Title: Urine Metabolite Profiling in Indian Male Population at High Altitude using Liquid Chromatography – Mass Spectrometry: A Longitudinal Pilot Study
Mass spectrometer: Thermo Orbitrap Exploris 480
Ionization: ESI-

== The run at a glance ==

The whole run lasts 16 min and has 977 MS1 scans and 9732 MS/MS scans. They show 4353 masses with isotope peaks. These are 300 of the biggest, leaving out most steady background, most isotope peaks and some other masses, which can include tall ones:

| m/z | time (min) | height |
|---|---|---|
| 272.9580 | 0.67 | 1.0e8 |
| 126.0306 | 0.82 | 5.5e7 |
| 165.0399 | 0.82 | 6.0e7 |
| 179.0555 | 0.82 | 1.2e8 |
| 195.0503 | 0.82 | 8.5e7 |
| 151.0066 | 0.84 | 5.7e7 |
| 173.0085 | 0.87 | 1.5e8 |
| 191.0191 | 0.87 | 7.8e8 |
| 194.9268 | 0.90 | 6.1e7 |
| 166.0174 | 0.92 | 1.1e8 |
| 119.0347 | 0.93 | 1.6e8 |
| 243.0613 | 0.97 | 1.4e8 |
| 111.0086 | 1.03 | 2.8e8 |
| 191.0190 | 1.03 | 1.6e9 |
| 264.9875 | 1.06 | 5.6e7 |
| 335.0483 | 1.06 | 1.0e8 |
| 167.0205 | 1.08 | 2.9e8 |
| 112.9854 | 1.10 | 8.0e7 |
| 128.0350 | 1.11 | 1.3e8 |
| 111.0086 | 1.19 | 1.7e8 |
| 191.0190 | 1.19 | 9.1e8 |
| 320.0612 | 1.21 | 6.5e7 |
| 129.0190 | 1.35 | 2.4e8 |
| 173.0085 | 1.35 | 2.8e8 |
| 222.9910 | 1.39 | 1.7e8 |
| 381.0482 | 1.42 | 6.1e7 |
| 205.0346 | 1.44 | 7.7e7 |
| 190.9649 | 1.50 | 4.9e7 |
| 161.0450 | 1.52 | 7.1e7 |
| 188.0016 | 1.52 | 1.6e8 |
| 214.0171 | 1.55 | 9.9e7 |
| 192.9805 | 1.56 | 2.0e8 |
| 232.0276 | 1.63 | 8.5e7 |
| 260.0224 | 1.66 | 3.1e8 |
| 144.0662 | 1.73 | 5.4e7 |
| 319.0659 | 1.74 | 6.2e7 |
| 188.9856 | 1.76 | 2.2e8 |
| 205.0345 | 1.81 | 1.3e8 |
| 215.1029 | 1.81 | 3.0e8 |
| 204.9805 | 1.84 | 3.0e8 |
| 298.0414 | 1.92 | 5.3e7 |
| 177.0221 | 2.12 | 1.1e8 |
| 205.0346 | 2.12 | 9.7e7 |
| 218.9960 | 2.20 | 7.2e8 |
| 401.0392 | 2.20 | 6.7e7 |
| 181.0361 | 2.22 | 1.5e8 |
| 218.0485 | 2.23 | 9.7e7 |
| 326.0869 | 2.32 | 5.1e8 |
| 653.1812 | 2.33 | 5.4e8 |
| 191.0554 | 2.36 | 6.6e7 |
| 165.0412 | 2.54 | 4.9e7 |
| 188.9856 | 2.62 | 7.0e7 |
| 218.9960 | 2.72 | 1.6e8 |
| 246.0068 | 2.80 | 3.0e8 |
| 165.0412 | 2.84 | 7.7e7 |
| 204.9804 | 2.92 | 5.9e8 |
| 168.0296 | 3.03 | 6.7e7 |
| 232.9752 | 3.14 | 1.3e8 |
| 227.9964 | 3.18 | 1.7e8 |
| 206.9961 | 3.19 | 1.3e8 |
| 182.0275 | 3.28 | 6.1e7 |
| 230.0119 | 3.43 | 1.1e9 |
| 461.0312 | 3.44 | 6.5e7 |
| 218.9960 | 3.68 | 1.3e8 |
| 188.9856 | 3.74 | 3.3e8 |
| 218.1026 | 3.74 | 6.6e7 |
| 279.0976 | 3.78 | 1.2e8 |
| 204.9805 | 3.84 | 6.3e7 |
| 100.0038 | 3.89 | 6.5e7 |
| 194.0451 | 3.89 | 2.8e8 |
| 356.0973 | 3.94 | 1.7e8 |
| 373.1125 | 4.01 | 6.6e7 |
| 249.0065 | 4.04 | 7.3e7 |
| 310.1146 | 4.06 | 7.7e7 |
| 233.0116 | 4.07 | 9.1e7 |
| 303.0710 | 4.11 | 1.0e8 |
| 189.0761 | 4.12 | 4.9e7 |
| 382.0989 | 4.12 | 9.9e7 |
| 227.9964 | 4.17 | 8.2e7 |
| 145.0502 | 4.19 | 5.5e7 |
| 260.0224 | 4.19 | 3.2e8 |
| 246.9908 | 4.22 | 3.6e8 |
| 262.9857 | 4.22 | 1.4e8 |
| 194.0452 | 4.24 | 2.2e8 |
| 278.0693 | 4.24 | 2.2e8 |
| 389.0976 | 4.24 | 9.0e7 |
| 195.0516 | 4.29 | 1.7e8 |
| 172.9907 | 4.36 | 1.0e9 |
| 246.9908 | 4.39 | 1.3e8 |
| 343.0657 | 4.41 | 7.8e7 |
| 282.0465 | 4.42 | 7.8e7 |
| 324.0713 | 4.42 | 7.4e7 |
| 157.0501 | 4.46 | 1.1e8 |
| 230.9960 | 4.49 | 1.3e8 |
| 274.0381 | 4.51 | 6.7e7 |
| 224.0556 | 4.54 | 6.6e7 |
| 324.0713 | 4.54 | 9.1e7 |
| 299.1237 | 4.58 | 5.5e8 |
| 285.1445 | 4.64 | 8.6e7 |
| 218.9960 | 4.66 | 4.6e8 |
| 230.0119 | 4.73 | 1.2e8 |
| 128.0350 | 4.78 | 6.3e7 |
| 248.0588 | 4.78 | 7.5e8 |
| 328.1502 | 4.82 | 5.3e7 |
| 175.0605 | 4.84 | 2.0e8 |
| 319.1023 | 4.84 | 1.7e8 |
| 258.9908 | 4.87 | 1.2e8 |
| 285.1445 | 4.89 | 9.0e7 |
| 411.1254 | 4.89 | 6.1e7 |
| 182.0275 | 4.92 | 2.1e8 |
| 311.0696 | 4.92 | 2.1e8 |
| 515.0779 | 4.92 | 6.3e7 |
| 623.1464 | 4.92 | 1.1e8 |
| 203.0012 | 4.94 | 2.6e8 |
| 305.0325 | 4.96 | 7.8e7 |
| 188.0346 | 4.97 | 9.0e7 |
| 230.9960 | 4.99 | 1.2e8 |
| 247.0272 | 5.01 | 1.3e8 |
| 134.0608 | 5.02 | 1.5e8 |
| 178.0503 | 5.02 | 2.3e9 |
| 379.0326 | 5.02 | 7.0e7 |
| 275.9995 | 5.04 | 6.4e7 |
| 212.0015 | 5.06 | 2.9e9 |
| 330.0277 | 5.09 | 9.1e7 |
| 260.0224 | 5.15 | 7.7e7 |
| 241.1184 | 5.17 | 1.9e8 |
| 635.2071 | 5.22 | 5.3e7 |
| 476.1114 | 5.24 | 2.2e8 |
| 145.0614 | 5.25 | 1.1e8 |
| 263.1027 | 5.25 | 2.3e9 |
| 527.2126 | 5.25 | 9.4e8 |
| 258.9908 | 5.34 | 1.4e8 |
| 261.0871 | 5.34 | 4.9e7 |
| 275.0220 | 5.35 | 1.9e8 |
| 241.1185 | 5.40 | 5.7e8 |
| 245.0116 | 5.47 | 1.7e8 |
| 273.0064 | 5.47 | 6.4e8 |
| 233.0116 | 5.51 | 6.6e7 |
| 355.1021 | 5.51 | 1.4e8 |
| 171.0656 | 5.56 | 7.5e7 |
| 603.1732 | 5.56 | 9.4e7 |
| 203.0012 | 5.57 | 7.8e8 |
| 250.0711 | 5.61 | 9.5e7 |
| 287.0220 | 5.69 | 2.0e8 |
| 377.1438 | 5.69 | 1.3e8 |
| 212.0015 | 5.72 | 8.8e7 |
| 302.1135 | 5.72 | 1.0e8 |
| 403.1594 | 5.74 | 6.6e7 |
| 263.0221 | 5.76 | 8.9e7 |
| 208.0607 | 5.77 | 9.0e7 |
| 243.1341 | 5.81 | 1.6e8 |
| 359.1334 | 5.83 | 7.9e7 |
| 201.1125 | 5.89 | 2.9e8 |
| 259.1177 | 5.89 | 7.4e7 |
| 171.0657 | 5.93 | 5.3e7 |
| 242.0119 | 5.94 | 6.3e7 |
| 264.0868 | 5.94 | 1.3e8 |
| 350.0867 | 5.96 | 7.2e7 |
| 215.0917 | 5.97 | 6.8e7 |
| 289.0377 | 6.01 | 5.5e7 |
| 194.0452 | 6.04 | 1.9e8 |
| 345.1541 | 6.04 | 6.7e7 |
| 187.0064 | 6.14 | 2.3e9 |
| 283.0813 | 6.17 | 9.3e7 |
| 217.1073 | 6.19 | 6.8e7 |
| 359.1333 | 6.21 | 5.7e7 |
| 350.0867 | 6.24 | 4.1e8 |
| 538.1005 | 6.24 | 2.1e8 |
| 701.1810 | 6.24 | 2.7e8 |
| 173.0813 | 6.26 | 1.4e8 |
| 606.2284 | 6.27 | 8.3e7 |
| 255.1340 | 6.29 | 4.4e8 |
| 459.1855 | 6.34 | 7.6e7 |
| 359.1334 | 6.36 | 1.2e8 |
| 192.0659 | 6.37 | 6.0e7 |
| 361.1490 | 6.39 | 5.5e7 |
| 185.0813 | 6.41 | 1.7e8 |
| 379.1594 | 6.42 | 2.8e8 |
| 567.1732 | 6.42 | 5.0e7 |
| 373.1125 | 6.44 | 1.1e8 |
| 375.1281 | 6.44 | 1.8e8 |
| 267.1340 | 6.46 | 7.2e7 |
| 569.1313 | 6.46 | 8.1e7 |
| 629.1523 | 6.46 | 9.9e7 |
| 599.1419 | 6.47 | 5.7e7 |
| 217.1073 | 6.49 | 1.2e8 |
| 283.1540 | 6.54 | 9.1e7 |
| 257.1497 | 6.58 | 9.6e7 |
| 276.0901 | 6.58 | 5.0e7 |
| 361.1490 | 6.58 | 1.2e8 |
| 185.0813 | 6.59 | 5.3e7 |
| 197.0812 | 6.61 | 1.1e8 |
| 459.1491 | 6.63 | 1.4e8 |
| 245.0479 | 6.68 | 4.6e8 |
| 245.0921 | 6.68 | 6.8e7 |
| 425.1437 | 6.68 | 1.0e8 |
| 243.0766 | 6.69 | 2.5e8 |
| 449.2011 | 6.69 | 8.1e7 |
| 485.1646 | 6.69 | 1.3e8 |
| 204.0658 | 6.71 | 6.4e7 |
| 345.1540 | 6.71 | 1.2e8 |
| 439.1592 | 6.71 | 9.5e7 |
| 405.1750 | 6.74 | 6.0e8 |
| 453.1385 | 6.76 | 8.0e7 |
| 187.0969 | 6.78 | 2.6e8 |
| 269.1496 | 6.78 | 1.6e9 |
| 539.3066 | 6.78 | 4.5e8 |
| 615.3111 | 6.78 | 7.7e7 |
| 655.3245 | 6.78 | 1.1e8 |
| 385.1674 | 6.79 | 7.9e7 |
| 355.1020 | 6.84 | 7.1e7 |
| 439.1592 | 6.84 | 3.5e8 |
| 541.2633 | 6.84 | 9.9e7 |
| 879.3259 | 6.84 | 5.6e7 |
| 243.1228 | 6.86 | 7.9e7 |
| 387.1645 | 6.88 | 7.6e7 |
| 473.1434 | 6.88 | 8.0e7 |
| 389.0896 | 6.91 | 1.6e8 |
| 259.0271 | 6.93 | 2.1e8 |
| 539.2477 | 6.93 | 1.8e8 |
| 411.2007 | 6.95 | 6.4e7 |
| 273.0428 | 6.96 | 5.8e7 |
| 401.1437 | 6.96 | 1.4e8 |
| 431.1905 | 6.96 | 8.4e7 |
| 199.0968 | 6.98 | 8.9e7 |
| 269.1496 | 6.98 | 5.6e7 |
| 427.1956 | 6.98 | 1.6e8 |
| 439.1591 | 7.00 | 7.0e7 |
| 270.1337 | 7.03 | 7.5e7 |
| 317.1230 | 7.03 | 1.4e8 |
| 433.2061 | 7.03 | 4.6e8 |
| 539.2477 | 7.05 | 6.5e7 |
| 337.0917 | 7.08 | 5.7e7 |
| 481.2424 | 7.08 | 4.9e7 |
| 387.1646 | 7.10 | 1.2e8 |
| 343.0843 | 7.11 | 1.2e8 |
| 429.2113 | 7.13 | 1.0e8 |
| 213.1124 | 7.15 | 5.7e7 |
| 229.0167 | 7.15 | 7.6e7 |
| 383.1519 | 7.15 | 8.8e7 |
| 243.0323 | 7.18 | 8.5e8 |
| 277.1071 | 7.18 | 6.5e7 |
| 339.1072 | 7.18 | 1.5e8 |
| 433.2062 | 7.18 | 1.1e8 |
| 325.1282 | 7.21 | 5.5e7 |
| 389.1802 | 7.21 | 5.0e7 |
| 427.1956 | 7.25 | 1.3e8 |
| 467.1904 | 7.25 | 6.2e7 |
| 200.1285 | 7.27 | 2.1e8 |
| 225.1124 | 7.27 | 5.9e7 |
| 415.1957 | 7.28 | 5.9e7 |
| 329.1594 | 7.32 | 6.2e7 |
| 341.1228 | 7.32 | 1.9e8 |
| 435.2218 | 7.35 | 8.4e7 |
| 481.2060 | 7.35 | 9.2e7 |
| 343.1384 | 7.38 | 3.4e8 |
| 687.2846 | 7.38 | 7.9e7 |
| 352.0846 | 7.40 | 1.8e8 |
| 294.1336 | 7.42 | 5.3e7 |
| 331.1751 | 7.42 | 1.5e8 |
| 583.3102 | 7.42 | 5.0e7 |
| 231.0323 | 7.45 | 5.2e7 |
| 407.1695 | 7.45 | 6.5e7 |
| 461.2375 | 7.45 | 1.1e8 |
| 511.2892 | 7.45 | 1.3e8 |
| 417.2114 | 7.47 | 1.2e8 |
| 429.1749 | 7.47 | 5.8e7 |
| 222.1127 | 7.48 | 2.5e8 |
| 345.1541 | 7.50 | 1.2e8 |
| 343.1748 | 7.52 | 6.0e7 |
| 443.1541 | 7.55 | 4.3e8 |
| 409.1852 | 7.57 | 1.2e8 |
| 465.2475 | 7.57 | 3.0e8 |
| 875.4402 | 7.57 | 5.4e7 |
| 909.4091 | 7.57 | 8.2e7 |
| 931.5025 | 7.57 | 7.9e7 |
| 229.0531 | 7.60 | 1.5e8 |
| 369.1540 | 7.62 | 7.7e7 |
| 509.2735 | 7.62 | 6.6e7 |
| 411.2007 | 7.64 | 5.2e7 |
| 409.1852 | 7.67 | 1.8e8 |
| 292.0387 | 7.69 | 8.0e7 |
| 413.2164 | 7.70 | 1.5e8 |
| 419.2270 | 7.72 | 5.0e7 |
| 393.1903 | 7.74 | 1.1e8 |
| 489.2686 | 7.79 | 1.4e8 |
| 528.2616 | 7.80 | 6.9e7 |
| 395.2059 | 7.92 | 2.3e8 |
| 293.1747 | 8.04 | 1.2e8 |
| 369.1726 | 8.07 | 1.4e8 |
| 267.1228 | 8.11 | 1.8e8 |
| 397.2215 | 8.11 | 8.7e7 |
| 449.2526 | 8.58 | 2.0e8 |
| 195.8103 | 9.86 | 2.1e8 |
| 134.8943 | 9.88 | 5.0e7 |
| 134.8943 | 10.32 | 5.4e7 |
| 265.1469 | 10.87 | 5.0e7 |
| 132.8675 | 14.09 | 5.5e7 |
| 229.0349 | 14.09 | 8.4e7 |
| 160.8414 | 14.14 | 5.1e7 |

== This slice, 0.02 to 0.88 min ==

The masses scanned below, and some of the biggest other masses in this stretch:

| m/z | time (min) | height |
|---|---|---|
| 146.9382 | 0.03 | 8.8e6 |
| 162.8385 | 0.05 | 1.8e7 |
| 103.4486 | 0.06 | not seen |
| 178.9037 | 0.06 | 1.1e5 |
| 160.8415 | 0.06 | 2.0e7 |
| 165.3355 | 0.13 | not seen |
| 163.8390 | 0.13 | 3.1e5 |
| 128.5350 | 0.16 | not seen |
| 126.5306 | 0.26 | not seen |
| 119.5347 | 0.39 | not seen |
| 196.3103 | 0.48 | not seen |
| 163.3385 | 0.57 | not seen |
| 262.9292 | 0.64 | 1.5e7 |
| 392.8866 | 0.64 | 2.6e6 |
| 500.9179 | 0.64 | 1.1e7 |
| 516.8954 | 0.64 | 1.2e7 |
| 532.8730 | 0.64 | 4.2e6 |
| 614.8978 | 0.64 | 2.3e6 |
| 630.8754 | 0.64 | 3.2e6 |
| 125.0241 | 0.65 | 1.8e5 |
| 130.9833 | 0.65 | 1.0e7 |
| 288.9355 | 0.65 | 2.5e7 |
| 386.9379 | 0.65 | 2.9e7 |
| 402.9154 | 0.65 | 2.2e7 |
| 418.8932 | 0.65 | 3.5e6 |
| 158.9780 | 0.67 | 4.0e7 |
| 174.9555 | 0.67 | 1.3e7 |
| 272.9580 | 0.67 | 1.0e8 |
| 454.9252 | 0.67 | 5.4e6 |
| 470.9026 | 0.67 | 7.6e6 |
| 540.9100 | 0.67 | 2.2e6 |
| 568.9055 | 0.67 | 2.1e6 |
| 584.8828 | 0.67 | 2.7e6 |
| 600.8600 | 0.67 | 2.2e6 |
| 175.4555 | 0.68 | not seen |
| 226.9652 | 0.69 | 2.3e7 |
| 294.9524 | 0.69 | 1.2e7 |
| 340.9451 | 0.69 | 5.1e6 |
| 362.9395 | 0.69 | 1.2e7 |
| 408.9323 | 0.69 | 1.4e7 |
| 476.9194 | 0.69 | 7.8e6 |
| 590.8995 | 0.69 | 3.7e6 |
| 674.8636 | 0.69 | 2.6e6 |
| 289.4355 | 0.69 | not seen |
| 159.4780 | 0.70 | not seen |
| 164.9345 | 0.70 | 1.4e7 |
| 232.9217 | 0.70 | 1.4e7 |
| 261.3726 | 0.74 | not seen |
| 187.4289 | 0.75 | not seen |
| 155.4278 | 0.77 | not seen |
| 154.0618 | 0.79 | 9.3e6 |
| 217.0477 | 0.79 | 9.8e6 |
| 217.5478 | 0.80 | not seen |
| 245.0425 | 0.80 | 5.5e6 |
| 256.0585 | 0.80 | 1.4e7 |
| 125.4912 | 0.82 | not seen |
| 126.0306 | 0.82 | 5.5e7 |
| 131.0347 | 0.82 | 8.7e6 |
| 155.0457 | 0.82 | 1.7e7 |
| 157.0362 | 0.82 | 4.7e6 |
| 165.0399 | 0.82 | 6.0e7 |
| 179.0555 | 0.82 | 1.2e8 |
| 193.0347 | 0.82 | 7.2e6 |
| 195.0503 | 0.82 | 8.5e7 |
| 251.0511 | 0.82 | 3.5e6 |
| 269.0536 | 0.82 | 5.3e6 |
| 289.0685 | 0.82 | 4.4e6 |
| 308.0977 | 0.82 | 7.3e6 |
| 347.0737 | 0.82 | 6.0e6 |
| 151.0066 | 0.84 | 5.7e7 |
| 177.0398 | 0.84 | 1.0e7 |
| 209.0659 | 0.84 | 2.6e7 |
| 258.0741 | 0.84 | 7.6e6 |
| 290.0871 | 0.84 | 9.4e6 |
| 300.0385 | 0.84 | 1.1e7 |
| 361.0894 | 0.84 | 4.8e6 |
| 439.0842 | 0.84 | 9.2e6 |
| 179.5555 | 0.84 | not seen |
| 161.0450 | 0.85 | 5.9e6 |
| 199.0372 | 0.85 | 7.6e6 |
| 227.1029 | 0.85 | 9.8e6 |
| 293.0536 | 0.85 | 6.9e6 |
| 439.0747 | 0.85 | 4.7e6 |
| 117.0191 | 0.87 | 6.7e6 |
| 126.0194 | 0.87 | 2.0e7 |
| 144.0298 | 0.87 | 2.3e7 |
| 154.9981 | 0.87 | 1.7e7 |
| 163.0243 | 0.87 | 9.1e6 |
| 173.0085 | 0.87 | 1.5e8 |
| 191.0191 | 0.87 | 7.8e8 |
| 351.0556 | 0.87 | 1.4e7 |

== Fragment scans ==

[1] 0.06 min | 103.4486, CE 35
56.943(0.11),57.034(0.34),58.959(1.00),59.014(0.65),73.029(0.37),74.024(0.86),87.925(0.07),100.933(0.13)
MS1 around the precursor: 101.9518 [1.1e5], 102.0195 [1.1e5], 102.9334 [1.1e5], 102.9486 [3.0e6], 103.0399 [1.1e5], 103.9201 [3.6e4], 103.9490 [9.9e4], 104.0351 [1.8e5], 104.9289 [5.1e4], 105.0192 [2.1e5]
Unknown.

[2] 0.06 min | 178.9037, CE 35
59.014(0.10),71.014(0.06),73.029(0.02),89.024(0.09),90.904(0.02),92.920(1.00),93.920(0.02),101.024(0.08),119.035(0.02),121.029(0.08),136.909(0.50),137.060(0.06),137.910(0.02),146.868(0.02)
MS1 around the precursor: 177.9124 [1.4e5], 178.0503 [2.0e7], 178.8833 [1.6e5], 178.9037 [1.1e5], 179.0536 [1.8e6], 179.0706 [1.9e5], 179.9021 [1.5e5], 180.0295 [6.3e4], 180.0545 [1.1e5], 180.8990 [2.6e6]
Unassigned. The spectrum may be mixed.

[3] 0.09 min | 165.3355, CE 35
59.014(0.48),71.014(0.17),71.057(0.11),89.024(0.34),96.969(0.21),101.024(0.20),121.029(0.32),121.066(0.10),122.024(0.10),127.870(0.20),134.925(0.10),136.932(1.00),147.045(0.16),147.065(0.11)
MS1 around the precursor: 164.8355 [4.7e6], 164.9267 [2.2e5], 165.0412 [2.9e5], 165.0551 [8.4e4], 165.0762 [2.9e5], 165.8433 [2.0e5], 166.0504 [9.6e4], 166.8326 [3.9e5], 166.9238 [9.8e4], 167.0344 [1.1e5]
No confident match or formula.

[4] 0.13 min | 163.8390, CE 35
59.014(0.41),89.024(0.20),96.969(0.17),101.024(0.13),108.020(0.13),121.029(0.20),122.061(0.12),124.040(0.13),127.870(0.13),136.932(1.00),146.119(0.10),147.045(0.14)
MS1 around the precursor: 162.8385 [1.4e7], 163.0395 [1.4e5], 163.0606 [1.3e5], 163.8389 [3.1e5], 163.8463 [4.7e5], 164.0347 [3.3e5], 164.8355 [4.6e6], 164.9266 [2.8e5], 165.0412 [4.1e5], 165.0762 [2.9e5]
Not annotated. The spectrum may be mixed.

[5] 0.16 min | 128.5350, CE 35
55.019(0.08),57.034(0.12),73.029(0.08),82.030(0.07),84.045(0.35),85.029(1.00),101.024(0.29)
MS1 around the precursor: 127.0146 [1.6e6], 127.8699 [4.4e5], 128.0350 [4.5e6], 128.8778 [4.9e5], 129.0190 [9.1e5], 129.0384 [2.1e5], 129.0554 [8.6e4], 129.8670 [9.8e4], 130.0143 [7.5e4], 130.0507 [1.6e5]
No annotation.

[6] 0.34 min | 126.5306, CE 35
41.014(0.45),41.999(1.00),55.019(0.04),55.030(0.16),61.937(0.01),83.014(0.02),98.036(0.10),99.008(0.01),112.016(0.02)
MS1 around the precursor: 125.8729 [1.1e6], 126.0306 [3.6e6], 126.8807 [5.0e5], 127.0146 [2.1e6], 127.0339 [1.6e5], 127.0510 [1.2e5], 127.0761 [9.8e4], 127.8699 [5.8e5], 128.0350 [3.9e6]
No annotation.

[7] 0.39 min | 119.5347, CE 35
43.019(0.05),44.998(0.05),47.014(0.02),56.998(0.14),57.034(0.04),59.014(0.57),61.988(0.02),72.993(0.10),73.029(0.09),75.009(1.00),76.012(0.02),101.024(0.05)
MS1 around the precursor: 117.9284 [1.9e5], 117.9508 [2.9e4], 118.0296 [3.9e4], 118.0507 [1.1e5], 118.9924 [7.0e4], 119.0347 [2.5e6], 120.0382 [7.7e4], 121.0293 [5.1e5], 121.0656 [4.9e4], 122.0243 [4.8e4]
Not annotated.

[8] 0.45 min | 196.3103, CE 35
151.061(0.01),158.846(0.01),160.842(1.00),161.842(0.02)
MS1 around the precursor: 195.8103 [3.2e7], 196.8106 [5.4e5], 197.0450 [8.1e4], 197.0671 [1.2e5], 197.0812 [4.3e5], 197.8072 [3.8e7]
Likely inorganic or metal-containing ion.

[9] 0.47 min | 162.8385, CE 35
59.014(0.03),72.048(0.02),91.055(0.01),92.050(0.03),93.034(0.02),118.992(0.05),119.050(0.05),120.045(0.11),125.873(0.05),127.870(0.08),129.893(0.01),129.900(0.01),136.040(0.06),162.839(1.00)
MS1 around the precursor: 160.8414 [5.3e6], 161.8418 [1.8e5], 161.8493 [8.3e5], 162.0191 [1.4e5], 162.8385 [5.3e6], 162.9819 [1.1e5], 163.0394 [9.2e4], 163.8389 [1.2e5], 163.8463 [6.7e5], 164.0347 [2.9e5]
No confident match or formula.

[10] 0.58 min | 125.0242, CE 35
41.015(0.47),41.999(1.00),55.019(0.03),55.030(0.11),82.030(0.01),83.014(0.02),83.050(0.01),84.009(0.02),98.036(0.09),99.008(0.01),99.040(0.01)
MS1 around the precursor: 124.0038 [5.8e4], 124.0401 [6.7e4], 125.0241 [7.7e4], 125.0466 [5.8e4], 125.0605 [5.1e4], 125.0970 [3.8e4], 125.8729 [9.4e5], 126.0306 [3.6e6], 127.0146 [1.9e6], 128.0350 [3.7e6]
By mass alone: 55.030 C2H3N2-. The spectrum may be mixed.

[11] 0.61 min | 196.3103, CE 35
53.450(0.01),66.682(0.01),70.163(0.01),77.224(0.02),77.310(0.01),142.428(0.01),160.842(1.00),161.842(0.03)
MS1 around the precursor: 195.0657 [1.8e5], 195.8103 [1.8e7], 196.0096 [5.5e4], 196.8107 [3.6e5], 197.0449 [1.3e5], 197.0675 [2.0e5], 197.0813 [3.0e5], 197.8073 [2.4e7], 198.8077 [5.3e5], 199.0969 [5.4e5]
Likely inorganic or metal-containing ion.

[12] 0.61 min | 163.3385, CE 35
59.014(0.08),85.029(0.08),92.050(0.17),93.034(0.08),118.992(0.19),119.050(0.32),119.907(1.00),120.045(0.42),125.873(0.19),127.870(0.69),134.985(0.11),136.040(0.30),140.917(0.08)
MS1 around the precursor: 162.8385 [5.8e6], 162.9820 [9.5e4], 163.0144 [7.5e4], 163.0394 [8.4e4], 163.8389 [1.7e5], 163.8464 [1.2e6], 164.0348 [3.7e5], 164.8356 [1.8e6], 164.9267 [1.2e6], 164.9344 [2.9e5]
No annotation.

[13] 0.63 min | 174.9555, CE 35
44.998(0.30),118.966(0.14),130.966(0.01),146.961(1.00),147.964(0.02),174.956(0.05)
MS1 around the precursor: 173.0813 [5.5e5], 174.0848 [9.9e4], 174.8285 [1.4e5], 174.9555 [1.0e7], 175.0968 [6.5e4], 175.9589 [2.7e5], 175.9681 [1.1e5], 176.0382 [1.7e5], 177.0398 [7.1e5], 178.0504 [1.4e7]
Likely inorganic or metal-containing ion.

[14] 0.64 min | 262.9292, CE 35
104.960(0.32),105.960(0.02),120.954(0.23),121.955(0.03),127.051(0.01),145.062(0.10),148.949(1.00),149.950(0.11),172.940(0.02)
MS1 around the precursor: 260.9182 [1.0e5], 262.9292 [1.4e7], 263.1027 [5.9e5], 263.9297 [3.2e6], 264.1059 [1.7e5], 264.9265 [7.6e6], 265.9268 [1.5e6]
Likely inorganic or metal-containing ion.

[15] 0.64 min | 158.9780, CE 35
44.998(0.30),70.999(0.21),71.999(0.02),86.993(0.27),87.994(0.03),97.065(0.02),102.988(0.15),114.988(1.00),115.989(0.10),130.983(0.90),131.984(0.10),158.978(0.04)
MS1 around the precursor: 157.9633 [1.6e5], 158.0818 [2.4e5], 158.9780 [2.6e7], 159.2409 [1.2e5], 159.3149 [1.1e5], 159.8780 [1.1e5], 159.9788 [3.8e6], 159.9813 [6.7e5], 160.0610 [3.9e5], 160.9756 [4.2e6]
Probably not a sample metabolite as such: magnesium adduct ion, MgC3H3O6-.

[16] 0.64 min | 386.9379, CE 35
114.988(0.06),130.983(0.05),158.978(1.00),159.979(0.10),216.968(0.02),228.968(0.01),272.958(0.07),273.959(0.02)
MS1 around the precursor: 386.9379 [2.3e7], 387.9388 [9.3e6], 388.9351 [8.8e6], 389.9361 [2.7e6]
Likely inorganic or metal-containing ion.

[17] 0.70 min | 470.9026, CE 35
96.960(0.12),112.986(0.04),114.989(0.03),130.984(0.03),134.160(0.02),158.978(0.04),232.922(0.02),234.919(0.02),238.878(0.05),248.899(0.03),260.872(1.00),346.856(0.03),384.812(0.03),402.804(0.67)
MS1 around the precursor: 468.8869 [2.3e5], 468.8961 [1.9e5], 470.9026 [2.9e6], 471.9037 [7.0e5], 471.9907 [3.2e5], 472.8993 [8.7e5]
Likely inorganic or metal-containing ion.

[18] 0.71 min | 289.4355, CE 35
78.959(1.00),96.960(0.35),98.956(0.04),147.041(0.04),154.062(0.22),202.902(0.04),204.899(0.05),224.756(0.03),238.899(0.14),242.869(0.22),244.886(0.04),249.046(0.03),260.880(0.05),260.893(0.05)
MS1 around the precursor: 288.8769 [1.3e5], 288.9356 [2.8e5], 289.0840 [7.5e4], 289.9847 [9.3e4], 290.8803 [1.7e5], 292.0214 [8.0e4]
Likely inorganic or metal-containing ion. This scan alone may not settle the call.

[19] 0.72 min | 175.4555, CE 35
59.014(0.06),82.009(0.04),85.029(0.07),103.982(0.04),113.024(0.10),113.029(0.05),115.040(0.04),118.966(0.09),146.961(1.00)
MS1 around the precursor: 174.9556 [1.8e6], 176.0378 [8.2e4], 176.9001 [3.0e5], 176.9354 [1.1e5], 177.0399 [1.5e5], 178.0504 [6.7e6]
Likely inorganic or metal-containing ion. This scan alone may not settle the call.

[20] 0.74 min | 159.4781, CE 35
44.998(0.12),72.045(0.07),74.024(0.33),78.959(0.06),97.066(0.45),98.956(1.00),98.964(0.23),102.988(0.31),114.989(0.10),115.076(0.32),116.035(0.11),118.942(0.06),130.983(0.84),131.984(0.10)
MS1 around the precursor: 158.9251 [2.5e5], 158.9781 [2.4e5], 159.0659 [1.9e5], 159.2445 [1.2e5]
Not annotated.

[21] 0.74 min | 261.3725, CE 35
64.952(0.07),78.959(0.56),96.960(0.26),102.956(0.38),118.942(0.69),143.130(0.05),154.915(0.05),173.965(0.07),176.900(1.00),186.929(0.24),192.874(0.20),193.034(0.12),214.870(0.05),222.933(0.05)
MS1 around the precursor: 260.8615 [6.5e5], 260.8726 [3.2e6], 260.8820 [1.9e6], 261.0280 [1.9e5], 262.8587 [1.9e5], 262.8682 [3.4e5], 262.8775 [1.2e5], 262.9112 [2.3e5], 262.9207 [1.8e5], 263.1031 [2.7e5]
Likely inorganic or metal-containing ion.

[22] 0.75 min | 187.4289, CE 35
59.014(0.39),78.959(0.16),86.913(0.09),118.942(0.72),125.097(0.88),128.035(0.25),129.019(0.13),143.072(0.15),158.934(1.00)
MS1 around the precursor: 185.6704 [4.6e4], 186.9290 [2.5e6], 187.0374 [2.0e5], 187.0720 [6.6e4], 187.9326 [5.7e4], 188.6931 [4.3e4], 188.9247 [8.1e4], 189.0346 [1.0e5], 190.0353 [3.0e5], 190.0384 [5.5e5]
No confident match or formula.

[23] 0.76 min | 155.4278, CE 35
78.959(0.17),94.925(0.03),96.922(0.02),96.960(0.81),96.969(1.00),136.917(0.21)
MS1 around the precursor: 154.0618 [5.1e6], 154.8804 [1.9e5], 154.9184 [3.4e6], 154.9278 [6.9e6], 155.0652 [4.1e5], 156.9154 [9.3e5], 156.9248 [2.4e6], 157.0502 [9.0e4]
Likely inorganic or metal-containing ion.

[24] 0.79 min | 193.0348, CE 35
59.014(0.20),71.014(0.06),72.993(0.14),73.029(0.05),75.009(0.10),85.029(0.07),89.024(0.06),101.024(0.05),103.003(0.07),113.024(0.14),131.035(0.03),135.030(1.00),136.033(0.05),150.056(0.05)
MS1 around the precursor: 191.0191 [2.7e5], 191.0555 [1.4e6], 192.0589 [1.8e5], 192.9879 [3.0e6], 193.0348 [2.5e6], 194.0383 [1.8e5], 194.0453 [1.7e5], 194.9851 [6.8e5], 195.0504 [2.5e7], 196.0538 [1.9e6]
Ion formula C6H9O7-; adduct and structure open.
Peaks:
135.030 = C4H7O5- loss of C2H2O2
113.024 = C5H5O3- loss of CH4O4
103.003 = C3H3O4- loss of C3H6O3
101.024 = C4H5O3- loss of C2H4O4
89.024 = C3H5O3- loss of C3H4O4
85.029 = C4H5O2- loss of C2H4O5
75.009 = C2H3O3- loss of C4H6O4
73.029 = C3H5O2- loss of C3H4O5
72.993 = C2HO3- loss of C4H8O4
71.014 = C3H3O2- loss of C3H6O5
59.014 = C2H3O2- loss of C4H6O5

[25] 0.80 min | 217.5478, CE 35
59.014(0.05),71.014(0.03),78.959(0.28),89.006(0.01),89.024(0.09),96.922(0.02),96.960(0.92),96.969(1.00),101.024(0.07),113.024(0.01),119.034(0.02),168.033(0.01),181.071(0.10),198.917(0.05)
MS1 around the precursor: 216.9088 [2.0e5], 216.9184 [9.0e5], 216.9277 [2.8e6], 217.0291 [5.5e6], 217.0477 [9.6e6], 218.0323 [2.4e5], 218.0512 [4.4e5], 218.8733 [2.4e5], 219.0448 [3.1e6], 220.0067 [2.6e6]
Unassigned.

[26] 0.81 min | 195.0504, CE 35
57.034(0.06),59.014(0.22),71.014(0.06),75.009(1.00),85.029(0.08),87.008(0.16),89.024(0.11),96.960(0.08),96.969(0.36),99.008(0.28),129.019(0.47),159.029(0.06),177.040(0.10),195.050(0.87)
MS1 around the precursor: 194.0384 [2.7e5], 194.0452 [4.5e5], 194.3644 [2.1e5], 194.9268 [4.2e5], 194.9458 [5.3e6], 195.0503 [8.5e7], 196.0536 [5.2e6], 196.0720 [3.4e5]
C6H12O7, [M-H]-: Gluconic acid or an isomer (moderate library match). OC(C(O)C(=O)O)C(O)C(O)CO. (Organic oxygen compounds > Organooxygen compounds).
Peaks:
195.050 = C6H11O7- (precursor)
177.040 = C6H9O6- loss of H2O
159.029 = C6H7O5- loss of 2 H2O
129.019 = C5H5O4-
99.008 = C4H3O3-
89.024 = C3H5O3- loss of C3H6O4
87.008 = C3H3O3- loss of C3H8O4
85.029 = C4H5O2- loss of C2H6O5
75.009 = C2H3O3- loss of C4H8O4
71.014 = C3H3O2- loss of C3H8O5
59.014 = C2H3O2- loss of C4H8O5
57.034 = C3H5O- loss of C3H6O6

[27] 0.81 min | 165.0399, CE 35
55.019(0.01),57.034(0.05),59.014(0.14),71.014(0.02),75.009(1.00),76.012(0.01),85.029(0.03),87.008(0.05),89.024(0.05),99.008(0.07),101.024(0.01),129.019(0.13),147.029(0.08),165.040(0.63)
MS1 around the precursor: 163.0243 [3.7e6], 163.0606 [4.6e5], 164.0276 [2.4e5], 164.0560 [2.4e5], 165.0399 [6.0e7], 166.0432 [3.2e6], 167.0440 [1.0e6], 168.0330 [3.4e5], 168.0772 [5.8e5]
[M-H]- of C5H10O6, probably Xylonic acid, O=C(O)C(O)C(O)C(O)CO. Class: Organooxygen compounds.
Peaks:
165.040 = C5H9O6- (precursor)
147.029 = C5H7O5- loss of H2O
129.019 = C5H5O4- loss of 2 H2O
99.008 = C4H3O3-
89.024 = C3H5O3- loss of C2H4O3
87.008 = C3H3O3- loss of C2H6O3
75.009 = C2H3O3- loss of C3H6O3
59.014 = C2H3O2- acetate or sugar cross-ring ion
57.034 = C3H5O- loss of C2H4O5
Candidates for C5H10O6 [M-H]-, with the chance of each:
Xylonic acid, O=C(O)C(O)C(O)C(O)CO 0.78
other 0.22

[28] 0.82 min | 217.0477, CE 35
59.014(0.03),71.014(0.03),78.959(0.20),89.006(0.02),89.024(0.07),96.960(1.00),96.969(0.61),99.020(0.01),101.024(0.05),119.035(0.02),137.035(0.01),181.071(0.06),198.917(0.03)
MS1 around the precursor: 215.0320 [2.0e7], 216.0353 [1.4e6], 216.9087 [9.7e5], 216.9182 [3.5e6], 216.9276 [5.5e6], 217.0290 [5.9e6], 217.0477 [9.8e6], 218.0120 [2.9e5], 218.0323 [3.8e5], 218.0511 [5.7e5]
Best ion formula, uncertain: C6H14ClO6-. Some main peaks are unassigned, so the spectrum may be mixed. The spectrum may be mixed.

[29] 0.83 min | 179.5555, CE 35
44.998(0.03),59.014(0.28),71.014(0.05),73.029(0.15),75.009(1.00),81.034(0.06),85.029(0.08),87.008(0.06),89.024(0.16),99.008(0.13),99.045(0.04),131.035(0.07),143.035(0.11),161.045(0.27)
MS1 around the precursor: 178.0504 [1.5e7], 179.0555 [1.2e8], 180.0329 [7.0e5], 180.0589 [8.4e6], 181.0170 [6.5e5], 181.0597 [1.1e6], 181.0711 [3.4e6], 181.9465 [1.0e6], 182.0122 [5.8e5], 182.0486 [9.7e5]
No annotation.

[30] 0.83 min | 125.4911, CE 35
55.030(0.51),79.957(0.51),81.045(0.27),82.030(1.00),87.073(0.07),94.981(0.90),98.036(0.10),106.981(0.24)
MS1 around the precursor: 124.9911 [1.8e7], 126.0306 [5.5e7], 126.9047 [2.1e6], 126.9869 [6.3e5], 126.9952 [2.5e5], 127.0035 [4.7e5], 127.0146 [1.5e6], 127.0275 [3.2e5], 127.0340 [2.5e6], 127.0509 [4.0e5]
No annotation.

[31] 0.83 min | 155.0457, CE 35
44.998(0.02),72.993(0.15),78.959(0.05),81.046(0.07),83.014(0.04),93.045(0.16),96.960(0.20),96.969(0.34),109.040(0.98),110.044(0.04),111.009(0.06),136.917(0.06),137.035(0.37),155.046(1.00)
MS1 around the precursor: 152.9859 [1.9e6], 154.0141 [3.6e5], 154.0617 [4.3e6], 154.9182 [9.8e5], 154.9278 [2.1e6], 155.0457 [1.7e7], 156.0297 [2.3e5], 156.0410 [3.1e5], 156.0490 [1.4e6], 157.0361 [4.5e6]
Ion formula C6H7N2O3-; adduct and structure open.
Peaks:
155.046 = C6H7N2O3- (precursor)
137.035 = C6H5N2O2- loss of H2O
111.009 = C5H3O3- loss of CH4N2
109.040 = C5H5N2O- loss of CH2O2
93.045 = C5H5N2- loss of CH2O3
81.046 = C4H5N2- loss of C2H2O3
72.993 = C2HO3- loss of C4H6N2

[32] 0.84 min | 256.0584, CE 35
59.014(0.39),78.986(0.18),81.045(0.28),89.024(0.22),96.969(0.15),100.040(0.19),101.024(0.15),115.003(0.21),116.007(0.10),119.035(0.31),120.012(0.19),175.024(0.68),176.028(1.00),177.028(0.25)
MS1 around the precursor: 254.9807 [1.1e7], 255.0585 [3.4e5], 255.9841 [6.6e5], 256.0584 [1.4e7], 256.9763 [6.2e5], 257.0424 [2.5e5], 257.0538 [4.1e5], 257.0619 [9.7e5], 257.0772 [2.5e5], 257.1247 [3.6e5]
Ion C8H15ClNO6-, likely [M+Cl]- of C8H15NO6; structure open.

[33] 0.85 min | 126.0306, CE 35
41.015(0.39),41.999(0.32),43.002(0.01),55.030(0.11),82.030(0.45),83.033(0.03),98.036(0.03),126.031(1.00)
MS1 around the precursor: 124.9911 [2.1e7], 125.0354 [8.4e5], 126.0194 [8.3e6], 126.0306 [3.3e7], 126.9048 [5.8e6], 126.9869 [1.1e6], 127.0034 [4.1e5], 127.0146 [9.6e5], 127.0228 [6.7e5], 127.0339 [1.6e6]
Ion C4H4N3O2-, likely [M-H]- of C4H5N3O2; structure open.
Peaks:
126.031 = C4H4N3O2- (precursor)
98.036 = C3H4N3O- loss of CO
55.030 = C2H3N2- loss of C2HNO2
41.999 = CNO- loss of C3H4N2O
Candidates for C4H5N3O2 [M-H]-, with the chance of each:
6-Azathymine, Cc1n[nH]c(=O)[nH]c1=O 0.12
2-amino-1-methylimidazole-4,5-dione, CN1C(=N)NC(=O)C1=O 0.09
5-imino-1-methylimidazolidine-2,4-dione, CN1C(=N)C(=O)NC1=O 0.04
other 0.75

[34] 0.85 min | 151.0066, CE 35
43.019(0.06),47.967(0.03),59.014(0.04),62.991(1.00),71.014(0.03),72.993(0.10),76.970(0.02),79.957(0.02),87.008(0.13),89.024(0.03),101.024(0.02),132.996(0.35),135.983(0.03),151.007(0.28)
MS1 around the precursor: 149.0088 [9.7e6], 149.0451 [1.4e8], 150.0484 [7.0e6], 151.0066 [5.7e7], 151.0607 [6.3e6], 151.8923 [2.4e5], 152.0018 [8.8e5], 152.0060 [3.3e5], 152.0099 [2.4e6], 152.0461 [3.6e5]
Ion C4H7O4S-, likely [M-H]- of C4H8O4S; structure open. Class: Organooxygen compounds.
Peaks:
151.007 = C4H7O4S- (precursor)
132.996 = C4H5O3S- loss of H2O
87.008 = C3H3O3- loss of CH4OS
72.993 = C2HO3- loss of C2H6OS
62.991 = CH3OS- loss of C3H4O3
59.014 = C2H3O2- loss of C2H4O2S
43.019 = C2H3O- loss of C2H4O3S
Candidates for C4H8O4S [M-H]-, with the chance of each:
2-hydroxy-3-methylsulfinylpropanoic acid, C[S+]([O-])CC(O)C(=O)O (in silico) 0.20
3-Hydroxy-3-(methyl-sulphinyl)-propanoic acid, C[S+]([O-])C(O)CC(=O)O 0.05
other 0.75

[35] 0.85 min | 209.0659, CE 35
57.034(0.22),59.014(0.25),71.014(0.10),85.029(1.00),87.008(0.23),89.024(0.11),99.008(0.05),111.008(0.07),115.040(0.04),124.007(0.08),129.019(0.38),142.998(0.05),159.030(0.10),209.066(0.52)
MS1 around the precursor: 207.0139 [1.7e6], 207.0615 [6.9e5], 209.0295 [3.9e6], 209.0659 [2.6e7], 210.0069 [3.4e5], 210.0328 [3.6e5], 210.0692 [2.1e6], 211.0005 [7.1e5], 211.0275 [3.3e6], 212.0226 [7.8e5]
Ion C7H13O7-, likely [M-H]- of C7H14O7; structure open.
Peaks:
209.066 = C7H13O7- (precursor)
159.030 = C6H7O5-
142.998 = C5H3O5-
129.019 = C5H5O4-
115.040 = C5H7O3- loss of C2H6O4
111.008 = C5H3O3-
99.008 = C4H3O3-
89.024 = C3H5O3- loss of C4H8O4
87.008 = C3H3O3- loss of C4H10O4
85.029 = C4H5O2- loss of C3H8O5
71.014 = C3H3O2- loss of C4H10O5
59.014 = C2H3O2- loss of C5H10O5
57.034 = C3H5O- loss of C4H8O6
Candidates for C7H14O7 [M-H]-, with the chance of each:
2,4,5,6-tetrahydroxy-3-methoxyhexanoic acid, COC(C(O)C(=O)O)C(O)C(O)CO (in silico) 0.12
COC(CO)C(O)C(O)C(O)C(=O)O (in silico) 0.03
other 0.85

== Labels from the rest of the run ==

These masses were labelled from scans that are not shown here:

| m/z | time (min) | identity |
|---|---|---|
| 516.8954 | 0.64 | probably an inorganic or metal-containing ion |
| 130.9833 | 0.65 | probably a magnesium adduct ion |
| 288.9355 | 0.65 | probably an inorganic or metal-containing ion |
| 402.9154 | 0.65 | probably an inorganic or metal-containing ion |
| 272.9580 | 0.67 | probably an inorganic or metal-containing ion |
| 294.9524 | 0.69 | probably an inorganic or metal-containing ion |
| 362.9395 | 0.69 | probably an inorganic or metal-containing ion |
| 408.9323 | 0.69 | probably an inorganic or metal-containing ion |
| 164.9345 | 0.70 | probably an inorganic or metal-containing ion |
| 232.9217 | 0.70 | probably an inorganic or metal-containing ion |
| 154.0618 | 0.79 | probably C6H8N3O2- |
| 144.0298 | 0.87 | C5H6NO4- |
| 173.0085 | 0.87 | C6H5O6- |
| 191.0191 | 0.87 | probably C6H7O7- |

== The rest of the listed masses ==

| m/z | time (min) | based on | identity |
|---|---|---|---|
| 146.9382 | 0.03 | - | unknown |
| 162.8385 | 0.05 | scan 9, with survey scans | probably an isotope peak of 160.8415 |
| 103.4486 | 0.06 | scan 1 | unknown |
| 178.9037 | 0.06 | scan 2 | unknown |
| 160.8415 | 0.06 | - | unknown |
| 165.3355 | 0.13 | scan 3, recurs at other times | unknown (perhaps background, or a peak's tail) |
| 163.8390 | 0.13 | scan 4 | unknown |
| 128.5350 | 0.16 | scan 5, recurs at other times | unknown (perhaps background, or a peak's tail) |
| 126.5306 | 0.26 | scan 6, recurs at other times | unknown (perhaps background, or a peak's tail) |
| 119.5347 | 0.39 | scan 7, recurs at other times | unknown (perhaps background, or a peak's tail) |
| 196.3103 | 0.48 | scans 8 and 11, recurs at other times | probably an inorganic or metal-containing ion (not in the survey scan, so doubtful) (perhaps background, or a peak's tail) |
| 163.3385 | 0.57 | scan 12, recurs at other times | unknown (perhaps background, or a peak's tail) |
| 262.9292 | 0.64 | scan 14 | probably an inorganic or metal-containing ion |
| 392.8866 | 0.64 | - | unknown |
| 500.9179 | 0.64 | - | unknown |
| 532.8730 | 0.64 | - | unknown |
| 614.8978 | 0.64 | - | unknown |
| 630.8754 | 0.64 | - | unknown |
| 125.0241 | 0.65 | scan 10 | unknown |
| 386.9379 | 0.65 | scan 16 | probably an inorganic or metal-containing ion |
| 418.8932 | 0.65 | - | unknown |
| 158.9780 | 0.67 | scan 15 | probably a magnesium adduct ion |
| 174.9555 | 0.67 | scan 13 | probably an inorganic or metal-containing ion |
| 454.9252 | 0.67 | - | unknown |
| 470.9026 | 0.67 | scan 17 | probably an inorganic or metal-containing ion |
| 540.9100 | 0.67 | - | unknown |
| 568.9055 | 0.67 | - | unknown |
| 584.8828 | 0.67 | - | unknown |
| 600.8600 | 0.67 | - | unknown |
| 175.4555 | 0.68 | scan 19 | probably an inorganic or metal-containing ion (not in the survey scan, so doubtful) |
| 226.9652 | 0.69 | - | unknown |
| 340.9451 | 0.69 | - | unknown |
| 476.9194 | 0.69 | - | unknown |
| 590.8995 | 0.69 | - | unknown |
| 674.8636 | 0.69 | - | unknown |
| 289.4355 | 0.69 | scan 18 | probably an inorganic or metal-containing ion (not in the survey scan, so doubtful) |
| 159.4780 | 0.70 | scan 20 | unknown |
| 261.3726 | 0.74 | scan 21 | probably an inorganic or metal-containing ion (not in the survey scan, so doubtful) |
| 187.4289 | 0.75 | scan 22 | unknown |
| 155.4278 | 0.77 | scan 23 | probably an inorganic or metal-containing ion (not in the survey scan, so doubtful) |
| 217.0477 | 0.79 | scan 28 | tentatively C6H14ClO6- (the spectrum may be mixed) |
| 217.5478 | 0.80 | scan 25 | unknown |
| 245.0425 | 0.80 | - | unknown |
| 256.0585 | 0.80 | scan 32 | probably C8H15NO6 [M+Cl]- |
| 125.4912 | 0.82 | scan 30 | unknown |
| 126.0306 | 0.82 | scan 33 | probably C4H5N3O2 [M-H]- |
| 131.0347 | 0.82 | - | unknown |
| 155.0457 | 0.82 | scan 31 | C6H7N2O3- |
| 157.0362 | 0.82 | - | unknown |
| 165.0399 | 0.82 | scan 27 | likely Xylonic acid, C5H10O6 [M-H]- |
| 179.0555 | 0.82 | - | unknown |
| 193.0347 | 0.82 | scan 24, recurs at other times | C6H9O7- (perhaps background, or a peak's tail) |
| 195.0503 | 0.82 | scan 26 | tentatively Gluconic acid or an isomer, C6H12O7 [M-H]- |
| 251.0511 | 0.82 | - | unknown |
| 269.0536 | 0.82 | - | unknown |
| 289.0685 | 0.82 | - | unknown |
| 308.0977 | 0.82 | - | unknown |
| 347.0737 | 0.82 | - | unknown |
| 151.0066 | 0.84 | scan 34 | probably C4H8O4S [M-H]- |
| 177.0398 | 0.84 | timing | probably [M-H-H2O]- of the molecule that gives 195.0503 (tentatively Gluconic acid or an isomer) |
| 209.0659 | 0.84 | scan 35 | probably C7H14O7 [M-H]- |
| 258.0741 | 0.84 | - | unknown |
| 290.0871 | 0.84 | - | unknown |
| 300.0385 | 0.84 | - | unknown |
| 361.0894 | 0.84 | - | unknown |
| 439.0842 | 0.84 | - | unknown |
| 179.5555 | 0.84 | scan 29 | unknown |
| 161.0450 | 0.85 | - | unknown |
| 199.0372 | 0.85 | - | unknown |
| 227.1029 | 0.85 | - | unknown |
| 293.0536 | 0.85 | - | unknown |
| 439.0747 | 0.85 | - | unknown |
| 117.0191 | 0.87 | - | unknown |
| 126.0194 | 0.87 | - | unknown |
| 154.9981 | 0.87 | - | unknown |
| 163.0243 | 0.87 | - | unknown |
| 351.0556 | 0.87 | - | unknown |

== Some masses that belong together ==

- At 0.82 min, 2 masses probably come from one molecule, tentatively Gluconic acid or an isomer (C6H12O7): 195.0503 [M-H]- and 177.0398 [M-H-H2O]-.